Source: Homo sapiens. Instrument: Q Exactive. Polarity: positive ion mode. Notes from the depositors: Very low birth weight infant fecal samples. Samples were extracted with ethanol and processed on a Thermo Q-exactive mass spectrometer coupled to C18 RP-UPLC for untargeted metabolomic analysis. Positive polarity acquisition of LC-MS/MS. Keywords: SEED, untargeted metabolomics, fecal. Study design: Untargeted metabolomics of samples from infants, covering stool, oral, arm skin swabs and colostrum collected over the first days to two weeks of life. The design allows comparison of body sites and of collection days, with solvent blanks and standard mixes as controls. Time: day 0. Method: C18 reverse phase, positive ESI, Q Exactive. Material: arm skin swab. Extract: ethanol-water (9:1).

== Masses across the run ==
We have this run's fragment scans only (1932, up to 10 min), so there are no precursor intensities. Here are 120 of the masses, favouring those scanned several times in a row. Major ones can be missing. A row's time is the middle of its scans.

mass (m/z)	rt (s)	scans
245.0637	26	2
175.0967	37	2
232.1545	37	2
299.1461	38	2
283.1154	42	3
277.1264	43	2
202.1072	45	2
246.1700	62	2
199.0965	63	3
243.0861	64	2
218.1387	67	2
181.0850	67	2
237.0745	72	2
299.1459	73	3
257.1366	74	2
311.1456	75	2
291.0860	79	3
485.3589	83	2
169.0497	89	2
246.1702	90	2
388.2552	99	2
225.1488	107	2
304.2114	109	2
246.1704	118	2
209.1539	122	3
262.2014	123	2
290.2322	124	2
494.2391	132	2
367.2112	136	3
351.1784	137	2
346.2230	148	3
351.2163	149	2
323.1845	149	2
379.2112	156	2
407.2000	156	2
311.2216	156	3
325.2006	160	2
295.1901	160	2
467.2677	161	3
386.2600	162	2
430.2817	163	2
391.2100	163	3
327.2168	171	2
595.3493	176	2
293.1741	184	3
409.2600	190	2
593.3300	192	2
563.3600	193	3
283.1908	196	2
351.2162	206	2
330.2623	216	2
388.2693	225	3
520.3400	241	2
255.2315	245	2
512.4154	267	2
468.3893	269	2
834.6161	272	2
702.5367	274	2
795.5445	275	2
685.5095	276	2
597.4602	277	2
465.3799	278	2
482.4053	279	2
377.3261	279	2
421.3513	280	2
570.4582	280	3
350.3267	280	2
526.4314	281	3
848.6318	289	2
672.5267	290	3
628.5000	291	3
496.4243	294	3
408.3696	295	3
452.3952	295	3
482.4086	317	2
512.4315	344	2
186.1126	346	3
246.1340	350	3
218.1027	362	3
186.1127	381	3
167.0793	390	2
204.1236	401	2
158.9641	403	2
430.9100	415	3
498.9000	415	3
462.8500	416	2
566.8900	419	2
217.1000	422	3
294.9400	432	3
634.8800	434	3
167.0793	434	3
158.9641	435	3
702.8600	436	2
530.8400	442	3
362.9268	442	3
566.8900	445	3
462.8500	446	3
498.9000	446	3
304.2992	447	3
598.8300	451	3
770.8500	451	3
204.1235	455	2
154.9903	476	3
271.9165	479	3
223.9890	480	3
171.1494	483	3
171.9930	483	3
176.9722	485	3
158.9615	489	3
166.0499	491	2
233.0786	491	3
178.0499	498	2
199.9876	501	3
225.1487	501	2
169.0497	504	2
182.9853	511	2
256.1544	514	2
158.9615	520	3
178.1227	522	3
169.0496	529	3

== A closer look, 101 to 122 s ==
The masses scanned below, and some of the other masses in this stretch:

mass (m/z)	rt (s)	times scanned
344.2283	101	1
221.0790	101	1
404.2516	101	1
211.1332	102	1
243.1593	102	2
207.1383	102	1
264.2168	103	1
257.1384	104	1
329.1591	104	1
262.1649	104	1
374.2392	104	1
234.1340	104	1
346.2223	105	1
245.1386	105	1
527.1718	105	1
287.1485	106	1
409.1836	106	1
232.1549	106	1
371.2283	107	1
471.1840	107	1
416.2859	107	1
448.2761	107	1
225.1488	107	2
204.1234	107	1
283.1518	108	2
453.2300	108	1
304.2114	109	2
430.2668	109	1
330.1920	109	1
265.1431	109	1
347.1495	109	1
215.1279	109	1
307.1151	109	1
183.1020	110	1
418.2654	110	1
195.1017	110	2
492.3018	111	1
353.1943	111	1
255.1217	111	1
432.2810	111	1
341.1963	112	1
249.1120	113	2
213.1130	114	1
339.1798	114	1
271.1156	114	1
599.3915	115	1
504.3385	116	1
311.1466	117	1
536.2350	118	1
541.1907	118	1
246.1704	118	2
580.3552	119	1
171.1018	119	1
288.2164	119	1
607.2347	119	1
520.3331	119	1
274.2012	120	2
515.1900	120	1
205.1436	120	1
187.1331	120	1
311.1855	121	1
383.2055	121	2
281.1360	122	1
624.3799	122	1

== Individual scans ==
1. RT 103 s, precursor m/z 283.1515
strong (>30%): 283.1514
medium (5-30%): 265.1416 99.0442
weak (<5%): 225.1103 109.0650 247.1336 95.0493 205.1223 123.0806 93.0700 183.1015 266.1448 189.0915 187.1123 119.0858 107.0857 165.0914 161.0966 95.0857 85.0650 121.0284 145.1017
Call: C13H24NaO5+; most likely C13H24O5 as [M+Na]+. No structure assigned. A better scan would help confirm this. Estimated probability 0.74.
Peaks:
- 283.1514 = C13H24NaO5+ (precursor)
- 265.1416 = C13H22NaO4+ loss of H2O
- 225.1103 = C10H18NaO4+ loss of C3H6O
- 205.1223 = C13H17O2+
- 187.1123 = C13H15O+
- 183.1015 = C10H15O3+
- 165.0914 = C10H13O2+
- 161.0966 = C11H13O+
- 145.1017 = C11H13+
- 121.0284 = C7H5O2+
- 119.0858 = C9H11+
- 109.0650 = C7H9O+
- 107.0857 = C8H11+
- 99.0442 = C5H7O2+ loss of C8H17NaO3
- 95.0857 = C7H11+ loss of C6H13NaO5
- 95.0493 = C6H7O+
- 93.0700 = C7H9+
- 85.0650 = C5H9O+ loss of C8H15NaO4

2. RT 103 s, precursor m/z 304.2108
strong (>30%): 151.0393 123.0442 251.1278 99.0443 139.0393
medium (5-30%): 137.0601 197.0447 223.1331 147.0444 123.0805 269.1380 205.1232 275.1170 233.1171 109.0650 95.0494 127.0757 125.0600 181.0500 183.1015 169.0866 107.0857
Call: By mass alone: 107.0857 C8H11+.

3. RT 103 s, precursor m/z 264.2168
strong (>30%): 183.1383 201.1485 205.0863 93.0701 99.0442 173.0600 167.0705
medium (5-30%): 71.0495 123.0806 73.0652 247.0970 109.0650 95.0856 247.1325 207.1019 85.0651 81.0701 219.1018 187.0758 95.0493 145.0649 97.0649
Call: C13H30NO4+; most likely C13H26O4 as [M+NH4]+. No structure assigned. A better scan would help confirm this. Estimated probability 0.76.
Peaks:
- 201.1485 = C11H21O3+
- 183.1383 = C11H19O2+
- 109.0650 = C7H9O+
- 99.0442 = C5H7O2+
- 97.0649 = C6H9O+
- 95.0856 = C7H11+
- 95.0493 = C6H7O+
- 93.0701 = C7H9+
- 85.0651 = C5H9O+
- 81.0701 = C6H9+
- 73.0652 = C4H9O+ loss of C9H21NO3
- 71.0495 = C4H7O+

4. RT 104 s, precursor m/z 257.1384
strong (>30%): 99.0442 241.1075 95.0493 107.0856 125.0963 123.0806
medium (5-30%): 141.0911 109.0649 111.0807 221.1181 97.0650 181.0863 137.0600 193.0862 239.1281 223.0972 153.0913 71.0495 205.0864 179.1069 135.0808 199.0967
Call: Composition C13H21O5+; not identified further. A better scan would help confirm this. Estimated probability 0.91.
Peaks:
- 241.1075 = C12H17O5+ loss of CH4
- 239.1281 = C13H19O4+ loss of H2O
- 223.0972 = C12H15O4+
- 221.1181 = C13H17O3+ loss of 2 H2O
- 205.0864 = C12H13O3+
- 199.0967 = C10H15O4+ loss of C3H6O
- 193.0862 = C11H13O3+
- 181.0863 = C10H13O3+ loss of C3H8O2
- 179.1069 = C11H15O2+ loss of C2H6O3
- 153.0913 = C9H13O2+ loss of C4H8O3
- 141.0911 = C8H13O2+ loss of C5H8O3
- 137.0600 = C8H9O2+ loss of C5H12O3
- 135.0808 = C9H11O+ loss of C4H10O4
- 125.0963 = C8H13O+ loss of C5H8O4
- 111.0807 = C7H11O+ loss of C6H10O4
- 109.0649 = C7H9O+ loss of C6H12O4
- 107.0856 = C8H11+ loss of C5H10O5
- 99.0442 = C5H7O2+ loss of C8H14O3
- 97.0650 = C6H9O+ loss of C7H12O4
- 95.0493 = C6H7O+ loss of C7H14O4
- 71.0495 = C4H7O+ loss of C9H14O4

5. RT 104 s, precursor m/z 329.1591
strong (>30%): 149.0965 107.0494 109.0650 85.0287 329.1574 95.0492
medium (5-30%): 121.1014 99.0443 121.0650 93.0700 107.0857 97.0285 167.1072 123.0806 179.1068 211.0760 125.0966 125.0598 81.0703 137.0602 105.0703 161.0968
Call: C16H25O7+; most likely C16H24O7 as [M+H]+. No structure assigned. Estimated probability 0.76.
Peaks:
- 329.1574 = C16H25O7+ (precursor)
- 211.0760 = C14H11O2+
- 179.1068 = C11H15O2+ loss of C5H10O5
- 167.1072 = C10H15O2+ loss of C6H10O5
- 161.0968 = C11H13O+ loss of C5H12O6
- 149.0965 = C10H13O+ loss of C6H12O6
- 137.0602 = C8H9O2+ loss of C8H16O5
- 125.0966 = C8H13O+
- 125.0598 = C7H9O2+
- 121.1014 = C9H13+
- 121.0650 = C8H9O+
- 109.0650 = C7H9O+
- 107.0857 = C8H11+
- 107.0494 = C7H7O+
- 105.0703 = C8H9+
- 99.0443 = C5H7O2+
- 97.0285 = C5H5O2+
- 95.0492 = C6H7O+
- 93.0700 = C7H9+
- 85.0287 = C4H5O2+
- 81.0703 = C6H9+

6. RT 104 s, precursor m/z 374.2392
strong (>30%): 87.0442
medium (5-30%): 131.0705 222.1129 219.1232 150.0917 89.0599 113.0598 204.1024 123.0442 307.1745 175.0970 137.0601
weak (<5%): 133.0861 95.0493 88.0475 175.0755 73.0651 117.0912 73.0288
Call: C15H36NO9+; most likely C15H32O9 as [M+NH4]+. No structure assigned. A better scan would help confirm this. Estimated probability 0.71.
Peaks:
- 307.1745 = C14H27O7+
- 204.1024 = C12H14NO2+
- 175.0970 = C8H15O4+
- 175.0755 = C11H11O2+
- 150.0917 = C9H12NO+
- 137.0601 = C8H9O2+
- 133.0861 = C6H13O3+
- 131.0705 = C6H11O3+
- 123.0442 = C7H7O2+
- 113.0598 = C6H9O2+
- 95.0493 = C6H7O+
- 89.0599 = C4H9O2+
- 87.0442 = C4H7O2+
Candidates for C15H32O9 [M+NH4]+, with the chance of each:
- 7% 1,3-bis[2-[2-(2-hydroxyethoxy)ethoxy]ethoxy]propan-2-ol, OCCOCCOCCOCC(O)COCCOCCOCCO
- 4% OCCOCCOCCOCCOCC(O)COCCOCCO (in silico)
- 89% none of these

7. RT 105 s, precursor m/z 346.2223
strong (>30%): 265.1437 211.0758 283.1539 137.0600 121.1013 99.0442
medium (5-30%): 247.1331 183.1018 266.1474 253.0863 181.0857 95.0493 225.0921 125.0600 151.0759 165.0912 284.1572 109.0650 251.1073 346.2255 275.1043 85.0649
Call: C17H32NO6+; most likely C17H28O6 as [M+NH4]+. No structure assigned. A better scan would help confirm this. Estimated probability 0.74.
Peaks:
- 346.2255 = C17H32NO6+ (precursor)
- 283.1539 = C15H23O5+
- 265.1437 = C15H21O4+
- 247.1331 = C15H19O3+
- 183.1018 = C10H15O3+ loss of C7H17NO3
- 181.0857 = C10H13O3+
- 165.0912 = C10H13O2+
- 151.0759 = C9H11O2+
- 137.0600 = C8H9O2+
- 125.0600 = C7H9O2+
- 121.1013 = C9H13+
- 109.0650 = C7H9O+
- 99.0442 = C5H7O2+
- 95.0493 = C6H7O+
- 85.0649 = C5H9O+

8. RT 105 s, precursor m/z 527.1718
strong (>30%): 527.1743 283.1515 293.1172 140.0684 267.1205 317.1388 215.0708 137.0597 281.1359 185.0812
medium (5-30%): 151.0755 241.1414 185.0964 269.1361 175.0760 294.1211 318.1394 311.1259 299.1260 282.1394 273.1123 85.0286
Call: Tentative composition C22H32NaO13+. Estimated probability 0.67.
Peaks:
- 527.1743 = C22H32NaO13+ (precursor)
- 317.1388 = C18H21O5+
- 311.1259 = C17H20NaO4+
- 299.1260 = C16H20NaO4+
- 293.1172 = C19H17O3+
- 283.1515 = C13H24NaO5+
- 281.1359 = C13H22NaO5+
- 273.1123 = C16H17O4+
- 269.1361 = C12H22NaO5+
- 267.1205 = C12H20NaO5+
- 241.1414 = C11H22NaO4+
- 215.0708 = C13H11O3+
- 185.0964 = C13H13O+
- 185.0812 = C9H13O4+
- 175.0760 = C11H11O2+
- 151.0755 = C9H11O2+
- 137.0597 = C8H9O2+
- 85.0286 = C4H5O2+

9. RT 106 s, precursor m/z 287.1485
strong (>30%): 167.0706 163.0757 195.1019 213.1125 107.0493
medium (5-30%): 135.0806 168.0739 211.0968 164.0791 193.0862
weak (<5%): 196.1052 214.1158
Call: C14H23O6+; most likely C14H22O6 as [M+H]+. No structure assigned. Estimated probability 0.87.
Peaks:
- 213.1125 = C11H17O4+ loss of C3H6O2
- 211.0968 = C11H15O4+ loss of C3H8O2
- 195.1019 = C11H15O3+ loss of C3H8O3
- 193.0862 = C11H13O3+
- 167.0706 = C9H11O3+ loss of C5H12O3
- 135.0806 = C9H11O+ loss of C5H12O5
- 107.0493 = C7H7O+ loss of C7H16O5
Candidates for C14H22O6 [M+H]+, with the chance of each:
- 14% COc1cc(CCCO)cc(OC)c1OC(CO)CO
- 86% none of these

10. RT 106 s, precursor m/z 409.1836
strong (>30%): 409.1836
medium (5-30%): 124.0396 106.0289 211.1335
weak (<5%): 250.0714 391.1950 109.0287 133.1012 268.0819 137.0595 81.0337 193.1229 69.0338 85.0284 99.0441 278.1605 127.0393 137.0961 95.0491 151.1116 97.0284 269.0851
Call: Composition C19H30NaO8+; not identified further. A better scan would help confirm this.

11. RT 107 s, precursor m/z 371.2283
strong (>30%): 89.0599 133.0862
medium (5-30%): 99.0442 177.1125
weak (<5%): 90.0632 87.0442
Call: C16H34O9, seen as [M+H]+; assigned to Octaethylene glycol, OCCOCCOCCOCCOCCOCCOCCOCCO. Estimated probability 0.91. Likely class: Organooxygen compounds.
Peaks:
- 177.1125 = C8H17O4+ (*CCOCCOCCOCCO)
- 133.0862 = C6H13O3+ (*CCOCCOCCO)
- 99.0442 = C5H7O2+
- 89.0599 = C4H9O2+ (*CCOCCO)
Candidates for C16H34O9 [M+H]+, with the chance of each:
- 91% Octaethylene glycol, OCCOCCOCCOCCOCCOCCOCCOCCO
- 9% none of these

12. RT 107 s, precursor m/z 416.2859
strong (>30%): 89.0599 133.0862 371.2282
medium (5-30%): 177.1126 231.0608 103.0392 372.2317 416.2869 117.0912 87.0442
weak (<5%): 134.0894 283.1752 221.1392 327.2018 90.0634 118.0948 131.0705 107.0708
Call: C18H42NO9+; most likely C18H38O9 as [M+NH4]+. No structure assigned. Estimated probability 0.83. Likely class: Organooxygen compounds.
Peaks:
- 416.2869 = C18H42NO9+ (precursor)
- 371.2282 = C16H35O9+ loss of C2H7N
- 283.1752 = C12H27O7+ loss of C6H15NO2
- 221.1392 = C10H21O5+
- 177.1126 = C8H17O4+
- 133.0862 = C6H13O3+
- 117.0912 = C6H13O2+
- 103.0392 = C4H7O3+
- 89.0599 = C4H9O2+
- 87.0442 = C4H7O2+
Candidates for C18H38O9 [M+NH4]+, with the chance of each:
- 41% 3,6,9,12,15,18,21,24-octaoxahexacosan-1-ol, CCOCCOCCOCCOCCOCCOCCOCCOCCO
- 59% none of these

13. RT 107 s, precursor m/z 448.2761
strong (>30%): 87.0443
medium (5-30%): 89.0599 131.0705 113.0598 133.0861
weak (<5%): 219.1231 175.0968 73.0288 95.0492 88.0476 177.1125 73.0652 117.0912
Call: Tentative composition C18H42NO11+. Estimated probability 0.66.
Peaks:
- 219.1231 = C10H19O5+
- 175.0968 = C8H15O4+
- 133.0861 = C6H13O3+
- 131.0705 = C6H11O3+
- 113.0598 = C6H9O2+
- 95.0492 = C6H7O+
- 89.0599 = C4H9O2+
- 87.0443 = C4H7O2+
- 73.0288 = C3H5O2+

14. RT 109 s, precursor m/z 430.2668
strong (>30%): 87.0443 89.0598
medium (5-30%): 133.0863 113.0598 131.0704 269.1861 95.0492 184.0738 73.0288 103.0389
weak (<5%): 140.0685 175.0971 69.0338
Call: C18H40NO10+; most likely C18H36O10 as [M+NH4]+. No structure assigned. Estimated probability 0.93.
Peaks:
- 175.0971 = C8H15O4+
- 133.0863 = C6H13O3+
- 131.0704 = C6H11O3+
- 113.0598 = C6H9O2+
- 103.0389 = C4H7O3+
- 95.0492 = C6H7O+
- 89.0598 = C4H9O2+
- 87.0443 = C4H7O2+
- 73.0288 = C3H5O2+
- 69.0338 = C4H5O+
Candidates for C18H36O10 [M+NH4]+, with the chance of each:
- 19% CC(=O)OCCOCCOCCOCCOCCOCCOCCOCCO (in silico)
- 4% OCCOCCOCCOC=COCCOCCOCCOCCOCCO
- 77% none of these

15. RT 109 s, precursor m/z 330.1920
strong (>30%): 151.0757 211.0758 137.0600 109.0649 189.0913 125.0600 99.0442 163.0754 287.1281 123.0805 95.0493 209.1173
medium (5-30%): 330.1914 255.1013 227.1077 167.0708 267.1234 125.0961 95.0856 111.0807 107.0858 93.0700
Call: C16H28NO6+; most likely C16H24O6 as [M+NH4]+. No structure assigned. Estimated probability 0.86.
Peaks:
- 330.1914 = C16H28NO6+ (precursor)
- 267.1234 = C14H19O5+
- 227.1077 = C15H15O2+
- 209.1173 = C12H17O3+ loss of C4H11NO3
- 167.0708 = C9H11O3+ loss of C7H17NO3
- 163.0754 = C10H11O2+
- 151.0757 = C9H11O2+ loss of C7H17NO4
- 137.0600 = C8H9O2+ loss of C8H19NO4
- 125.0961 = C8H13O+
- 125.0600 = C7H9O2+
- 111.0807 = C7H11O+
- 109.0649 = C7H9O+
- 107.0858 = C8H11+
- 99.0442 = C5H7O2+
- 95.0856 = C7H11+
- 95.0493 = C6H7O+
- 93.0700 = C7H9+
Candidates for C16H24O6 [M+NH4]+, with the chance of each:
- 12% CC(C)(O)C1CC23OC2C2OC(C)(C)C(O)CC24OC4C3O1
- 88% none of these

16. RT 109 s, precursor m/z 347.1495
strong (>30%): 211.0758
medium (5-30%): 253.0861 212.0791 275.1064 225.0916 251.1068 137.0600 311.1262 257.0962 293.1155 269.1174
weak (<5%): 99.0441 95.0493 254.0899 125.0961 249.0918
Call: Tentative composition C19H23O6+. Estimated probability 0.67.
Peaks:
- 311.1262 = C19H19O4+ loss of 2 H2O
- 275.1064 = C19H15O2+
- 269.1174 = C17H17O3+ loss of C2H6O3
- 257.0962 = C19H13O+
- 253.0861 = C16H13O3+
- 251.1068 = C17H15O2+
- 225.0916 = C15H13O2+ loss of C4H10O4
- 211.0758 = C14H11O2+ loss of C5H12O4
- 137.0600 = C8H9O2+
- 99.0441 = C5H7O2+
- 95.0493 = C6H7O+
Candidates for C19H22O6 [M+H]+, with the chance of each:
- 30% Oc1ccc2cc1-c1cc(ccc1O)CC(O)C(O)CC(O)C(O)C2
- 7% Oc1ccc2cc1-c1cc(ccc1O)CC(O)C(O)C(O)CC(O)C2
- 5% CC1CC(=O)C2C(C1)CC(O)C1(O)C(O)c3c(O)cccc3C(=O)C21
- 58% none of these

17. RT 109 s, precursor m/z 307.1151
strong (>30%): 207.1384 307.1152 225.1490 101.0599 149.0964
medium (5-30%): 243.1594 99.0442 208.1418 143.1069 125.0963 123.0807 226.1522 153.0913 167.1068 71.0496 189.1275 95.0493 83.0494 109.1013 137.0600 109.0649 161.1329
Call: C14H20NaO6+; most likely C14H20O6 as [M+Na]+. No structure assigned. Another ion of the same compound would help confirm this. Estimated probability 0.81.
Peaks:
- 307.1152 = C14H20NaO6+ (precursor)
- 189.1275 = C13H17O+ loss of CH3NaO5
- 167.1068 = C10H15O2+ loss of C4H5NaO4
- 161.1329 = C12H17+ loss of C2H3NaO6
- 153.0913 = C9H13O2+ loss of C5H7NaO4
- 149.0964 = C10H13O+ loss of C4H7NaO5
- 143.1069 = C8H15O2+ loss of C6H5NaO4
- 137.0600 = C8H9O2+ loss of C6H11NaO4
- 125.0963 = C8H13O+ loss of C6H7NaO5
- 109.1013 = C8H13+ loss of C6H7NaO6
- 109.0649 = C7H9O+ loss of C7H11NaO5
- 101.0599 = C5H9O2+
- 99.0442 = C5H7O2+
- 95.0493 = C6H7O+
- 83.0494 = C5H7O+
- 71.0496 = C4H7O+

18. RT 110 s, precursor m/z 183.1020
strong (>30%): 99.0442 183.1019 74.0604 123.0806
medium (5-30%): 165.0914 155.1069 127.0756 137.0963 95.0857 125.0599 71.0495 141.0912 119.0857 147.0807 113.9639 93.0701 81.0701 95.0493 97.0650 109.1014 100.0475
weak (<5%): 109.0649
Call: C10H15O3+; most likely C10H14O3 as [M+H]+. No structure assigned. Estimated probability 0.89.
Peaks:
- 183.1019 = C10H15O3+ (precursor)
- 165.0914 = C10H13O2+ loss of H2O
- 155.1069 = C9H15O2+ loss of CO
- 147.0807 = C10H11O+ loss of 2 H2O
- 141.0912 = C8H13O2+ loss of C2H2O
- 137.0963 = C9H13O+ loss of CH2O2
- 127.0756 = C7H11O2+ loss of C3H4O
- 125.0599 = C7H9O2+ loss of C3H6O
- 119.0857 = C9H11+ loss of CH2O2 + H2O
- 109.1014 = C8H13+ loss of C2H2O3
- 109.0649 = C7H9O+ loss of C3H6O2
- 99.0442 = C5H7O2+ loss of C5H8O
- 97.0650 = C6H9O+ loss of C4H6O2
- 95.0857 = C7H11+ loss of C3H4O3
- 95.0493 = C6H7O+ loss of C4H8O2
- 93.0701 = C7H9+ loss of C3H6O3
- 81.0701 = C6H9+ loss of C4H6O3
- 71.0495 = C4H7O+ loss of C6H8O2

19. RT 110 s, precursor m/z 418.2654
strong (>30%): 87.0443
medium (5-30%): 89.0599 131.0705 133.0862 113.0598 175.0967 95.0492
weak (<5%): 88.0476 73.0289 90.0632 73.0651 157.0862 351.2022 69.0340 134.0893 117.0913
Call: [M+NH4]+ of C17H36O10; a weak lead is COC(O)COCCOCCOCCOCCOCCOCCOCCO or something close to it. Estimated probability 0.50.
Peaks:
- 175.0967 = C8H15O4+
- 133.0862 = C6H13O3+
- 131.0705 = C6H11O3+
- 113.0598 = C6H9O2+
- 95.0492 = C6H7O+
- 89.0599 = C4H9O2+
- 87.0443 = C4H7O2+
- 73.0289 = C3H5O2+
Candidates for C17H36O10 [M+NH4]+, with the chance of each:
- 17% COC(O)COCCOCCOCCOCCOCCOCCOCCO
- 83% none of these

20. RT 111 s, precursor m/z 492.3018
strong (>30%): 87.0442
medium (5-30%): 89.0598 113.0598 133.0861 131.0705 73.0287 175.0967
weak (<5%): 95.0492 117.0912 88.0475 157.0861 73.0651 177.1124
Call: [M+NH4]+ of C20H42O12; a weak lead is OCCOCCOCCOCCOCCOOCCOCCOCCOCCOCCO or something close to it. Estimated probability 0.52.
Peaks:
- 175.0967 = C8H15O4+
- 133.0861 = C6H13O3+
- 131.0705 = C6H11O3+
- 113.0598 = C6H9O2+
- 95.0492 = C6H7O+
- 89.0598 = C4H9O2+
- 87.0442 = C4H7O2+
- 73.0287 = C3H5O2+
Candidates for C20H42O12 [M+NH4]+, with the chance of each:
- 20% OCCOCCOCCOCCOCCOOCCOCCOCCOCCOCCO
- 80% none of these

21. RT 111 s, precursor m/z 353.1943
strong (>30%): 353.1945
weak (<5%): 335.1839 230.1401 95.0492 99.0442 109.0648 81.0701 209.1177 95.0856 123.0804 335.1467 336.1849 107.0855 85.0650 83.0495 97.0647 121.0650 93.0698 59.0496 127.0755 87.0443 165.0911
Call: Tentative composition C17H30NaO6+. A better scan would help confirm this. Estimated probability 0.78.
Peaks:
- 353.1945 = C17H30NaO6+ (precursor)
- 335.1839 = C17H28NaO5+ loss of H2O
- 209.1177 = C12H17O3+
- 165.0911 = C10H13O2+
- 127.0755 = C7H11O2+
- 121.0650 = C8H9O+
- 109.0648 = C7H9O+
- 107.0855 = C8H11+
- 99.0442 = C5H7O2+
- 97.0647 = C6H9O+
- 95.0856 = C7H11+
- 95.0492 = C6H7O+
- 93.0698 = C7H9+
- 87.0443 = C4H7O2+
- 85.0650 = C5H9O+
- 83.0495 = C5H7O+
- 81.0701 = C6H9+
- 59.0496 = C3H7O+

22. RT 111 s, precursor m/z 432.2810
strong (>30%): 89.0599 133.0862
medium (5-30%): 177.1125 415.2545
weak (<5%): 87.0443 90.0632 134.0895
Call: [M+NH4]+ of C18H38O10, probably Nonaethylene glycol, OCCOCCOCCOCCOCCOCCOCCOCCOCCO. Estimated probability 0.88. Likely class: Organooxygen compounds.
Peaks:
- 415.2545 = C18H39O10+ loss of NH3
- 177.1125 = C8H17O4+ (*CCOCCOCCOCCO)
- 133.0862 = C6H13O3+ (*CCOCCOCCO)
- 89.0599 = C4H9O2+ (*CCOCCO)
- 87.0443 = C4H7O2+
Candidates for C18H38O10 [M+NH4]+, with the chance of each:
- 88% Nonaethylene glycol, OCCOCCOCCOCCOCCOCCOCCOCCOCCO
- 12% none of these

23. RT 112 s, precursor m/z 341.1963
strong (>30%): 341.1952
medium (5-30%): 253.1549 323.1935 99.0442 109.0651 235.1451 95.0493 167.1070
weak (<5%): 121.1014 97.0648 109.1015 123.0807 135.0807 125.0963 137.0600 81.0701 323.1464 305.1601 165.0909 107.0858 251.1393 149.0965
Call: Tentative composition C18H29O6+. A better scan would help confirm this. Estimated probability 0.87.
Peaks:
- 341.1952 = C18H29O6+ (precursor)
- 167.1070 = C10H15O2+ loss of C8H14O4
- 165.0909 = C10H13O2+ loss of C8H16O4
- 149.0965 = C10H13O+ loss of C8H16O5
- 137.0600 = C8H9O2+
- 135.0807 = C9H11O+
- 125.0963 = C8H13O+
- 121.1014 = C9H13+
- 109.1015 = C8H13+
- 109.0651 = C7H9O+
- 107.0858 = C8H11+
- 99.0442 = C5H7O2+
- 97.0648 = C6H9O+
- 95.0493 = C6H7O+
- 81.0701 = C6H9+

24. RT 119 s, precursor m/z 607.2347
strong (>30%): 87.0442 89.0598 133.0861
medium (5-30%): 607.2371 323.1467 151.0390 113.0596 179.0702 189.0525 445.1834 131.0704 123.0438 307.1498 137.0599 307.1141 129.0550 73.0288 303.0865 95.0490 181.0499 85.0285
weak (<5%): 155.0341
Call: C28H40NaO13+; most likely C28H40O13 as [M+Na]+. No structure assigned. Estimated probability 0.95.
Peaks:
- 607.2371 = C28H40NaO13+ (precursor)
- 445.1834 = C22H30NaO8+ loss of C6H10O5
- 323.1467 = C15H24NaO6+
- 307.1498 = C24H19+
- 303.0865 = C16H15O6+
- 189.0525 = C9H10NaO3+
- 181.0499 = C9H9O4+
- 179.0702 = C10H11O3+
- 155.0341 = C7H7O4+
- 151.0390 = C8H7O3+
- 137.0599 = C8H9O2+
- 133.0861 = C6H13O3+
- 131.0704 = C6H11O3+
- 129.0550 = C6H9O3+
- 123.0438 = C7H7O2+
- 113.0596 = C6H9O2+
- 95.0490 = C6H7O+
- 89.0598 = C4H9O2+
- 87.0442 = C4H7O2+
- 85.0285 = C4H5O2+
- 73.0288 = C3H5O2+
Candidates for C28H40O13 [M+Na]+, with the chance of each:
- 8% COc1cc(CC(CO)C(COC2OC(CO)C(O)C(O)C2O)Cc2cc(OC)c(O)c(OC)c2)cc(OC)c1O
- 8% COc1cc(CC(CO)C(CO)Cc2cc(OC)c(OC3OC(CO)C(O)C(O)C3O)c(OC)c2)cc(OC)c1O
- 4% COCC(Cc1cc(OC)c(O)c(OC)c1)C(COC1OC(CO)C(O)C(O)C1O)Cc1cc(O)c(O)c(OC)c1
- 80% none of these

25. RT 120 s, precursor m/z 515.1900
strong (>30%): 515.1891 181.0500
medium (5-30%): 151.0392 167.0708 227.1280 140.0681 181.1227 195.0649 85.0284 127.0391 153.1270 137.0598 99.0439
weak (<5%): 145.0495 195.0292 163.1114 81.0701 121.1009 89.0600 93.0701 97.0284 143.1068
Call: C25H32NaO10+; most likely C25H32O10 as [M+Na]+. No structure assigned. Another ion of the same compound would help confirm this. Estimated probability 0.92.
Peaks:
- 515.1891 = C25H32NaO10+ (precursor)
- 227.1280 = C12H19O4+
- 195.0649 = C10H11O4+
- 195.0292 = C9H7O5+
- 181.1227 = C11H17O2+
- 181.0500 = C9H9O4+
- 167.0708 = C9H11O3+
- 163.1114 = C11H15O+
- 153.1270 = C10H17O+
- 151.0392 = C8H7O3+
- 145.0495 = C6H9O4+
- 143.1068 = C8H15O2+
- 137.0598 = C8H9O2+
- 127.0391 = C6H7O3+
- 121.1009 = C9H13+
- 99.0439 = C5H7O2+
- 97.0284 = C5H5O2+
- 93.0701 = C7H9+
- 89.0600 = C4H9O2+
- 85.0284 = C4H5O2+
- 81.0701 = C6H9+

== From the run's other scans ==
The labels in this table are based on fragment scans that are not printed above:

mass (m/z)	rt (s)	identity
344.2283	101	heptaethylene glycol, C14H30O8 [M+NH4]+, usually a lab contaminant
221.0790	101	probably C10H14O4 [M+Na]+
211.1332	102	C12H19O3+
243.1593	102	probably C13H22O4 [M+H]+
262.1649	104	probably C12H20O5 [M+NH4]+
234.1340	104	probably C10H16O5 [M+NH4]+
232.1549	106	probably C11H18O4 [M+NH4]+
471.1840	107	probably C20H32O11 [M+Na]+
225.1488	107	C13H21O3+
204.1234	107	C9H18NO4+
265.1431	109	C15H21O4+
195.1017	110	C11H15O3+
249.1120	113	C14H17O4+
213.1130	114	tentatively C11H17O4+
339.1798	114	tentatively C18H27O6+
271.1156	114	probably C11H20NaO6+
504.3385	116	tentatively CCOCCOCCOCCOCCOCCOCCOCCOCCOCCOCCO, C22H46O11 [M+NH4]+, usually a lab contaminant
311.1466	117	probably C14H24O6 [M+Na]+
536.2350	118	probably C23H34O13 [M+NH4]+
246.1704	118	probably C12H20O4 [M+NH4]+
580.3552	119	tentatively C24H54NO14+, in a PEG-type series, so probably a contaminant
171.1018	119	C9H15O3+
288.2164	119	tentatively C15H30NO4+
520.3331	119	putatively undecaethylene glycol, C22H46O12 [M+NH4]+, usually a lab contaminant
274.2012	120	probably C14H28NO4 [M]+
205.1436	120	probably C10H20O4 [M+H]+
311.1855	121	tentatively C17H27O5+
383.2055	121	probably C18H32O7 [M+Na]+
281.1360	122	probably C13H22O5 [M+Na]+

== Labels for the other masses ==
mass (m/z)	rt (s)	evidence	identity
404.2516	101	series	probably a PEG-type polymer or detergent, in a series 44.026 Da apart in neutral mass
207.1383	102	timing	probably [M+H-2H2O]+ of the molecule that gives 243.1593 (C13H22O4)
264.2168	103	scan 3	probably C13H26O4 [M+NH4]+
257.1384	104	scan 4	probably C13H21O5+
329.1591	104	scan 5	probably C16H24O7 [M+H]+
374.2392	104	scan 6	probably C15H32O9 [M+NH4]+
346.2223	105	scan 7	probably C17H28O6 [M+NH4]+
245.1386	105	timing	probably [M+H]+ of the molecule that gives 262.1649 (C12H20O5)
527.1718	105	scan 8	tentatively C22H32NaO13+
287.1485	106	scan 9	probably C14H22O6 [M+H]+
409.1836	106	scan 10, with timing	probably C19H30NaO8+, though it may just be [M+K]+ of the molecule that gives 371.2283 (Octaethylene glycol), usually a lab contaminant
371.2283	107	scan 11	Octaethylene glycol, C16H34O9 [M+H]+, usually a lab contaminant
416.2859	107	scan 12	probably C18H38O9 [M+NH4]+, in a PEG-type series, so probably a contaminant
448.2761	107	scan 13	tentatively C18H42NO11+, in a PEG-type series, so probably a contaminant
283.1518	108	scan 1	probably C13H24O5 [M+Na]+
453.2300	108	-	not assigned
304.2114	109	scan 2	not assigned
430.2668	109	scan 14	probably C18H36O10 [M+NH4]+
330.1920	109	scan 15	probably C16H24O6 [M+NH4]+
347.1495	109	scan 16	tentatively C19H23O6+
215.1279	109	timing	probably [M+H]+ of the molecule that gives 232.1549 (C11H18O4)
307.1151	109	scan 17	probably C14H20O6 [M+Na]+
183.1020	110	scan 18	probably C10H14O3 [M+H]+
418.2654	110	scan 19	tentatively COC(O)COCCOCCOCCOCCOCCOCCOCCO or an isomer, C17H36O10 [M+NH4]+, usually a lab contaminant
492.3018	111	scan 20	tentatively OCCOCCOCCOCCOCCOOCCOCCOCCOCCOCCO or an isomer, C20H42O12 [M+NH4]+, usually a lab contaminant
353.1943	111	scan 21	tentatively C17H30NaO6+
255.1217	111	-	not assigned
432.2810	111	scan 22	likely Nonaethylene glycol, C18H38O10 [M+NH4]+, usually a lab contaminant
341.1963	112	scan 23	tentatively C18H29O6+
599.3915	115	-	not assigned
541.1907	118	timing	probably [M+Na]+ of the molecule that gives 536.2350 (C23H34O13)
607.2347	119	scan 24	probably C28H40O13 [M+Na]+
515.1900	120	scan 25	probably C25H32O10 [M+Na]+
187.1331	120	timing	probably [M+H-H2O]+ of the molecule that gives 205.1436 (C10H20O4)
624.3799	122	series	probably a PEG-type polymer or detergent, in a series 44.026 Da apart in neutral mass

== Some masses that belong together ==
- At 102 s, 2 masses probably come from one molecule, C13H22O4: 243.1593 [M+H]+ and 207.1383 [M+H-2H2O]+.
- At 104 s, 2 masses probably come from one molecule, C12H20O5: 262.1649 [M+NH4]+ and 245.1386 [M+H]+.
- At 106 s, 2 masses probably come from one molecule, C11H18O4: 232.1549 [M+NH4]+ and 215.1279 [M+H]+.
- At 118 s, 2 masses probably come from one molecule, C23H34O13: 536.2350 [M+NH4]+ and 541.1907 [M+Na]+.
- At 120 s, 2 masses probably come from one molecule, C10H20O4: 205.1436 [M+H]+ and 187.1331 [M+H-H2O]+.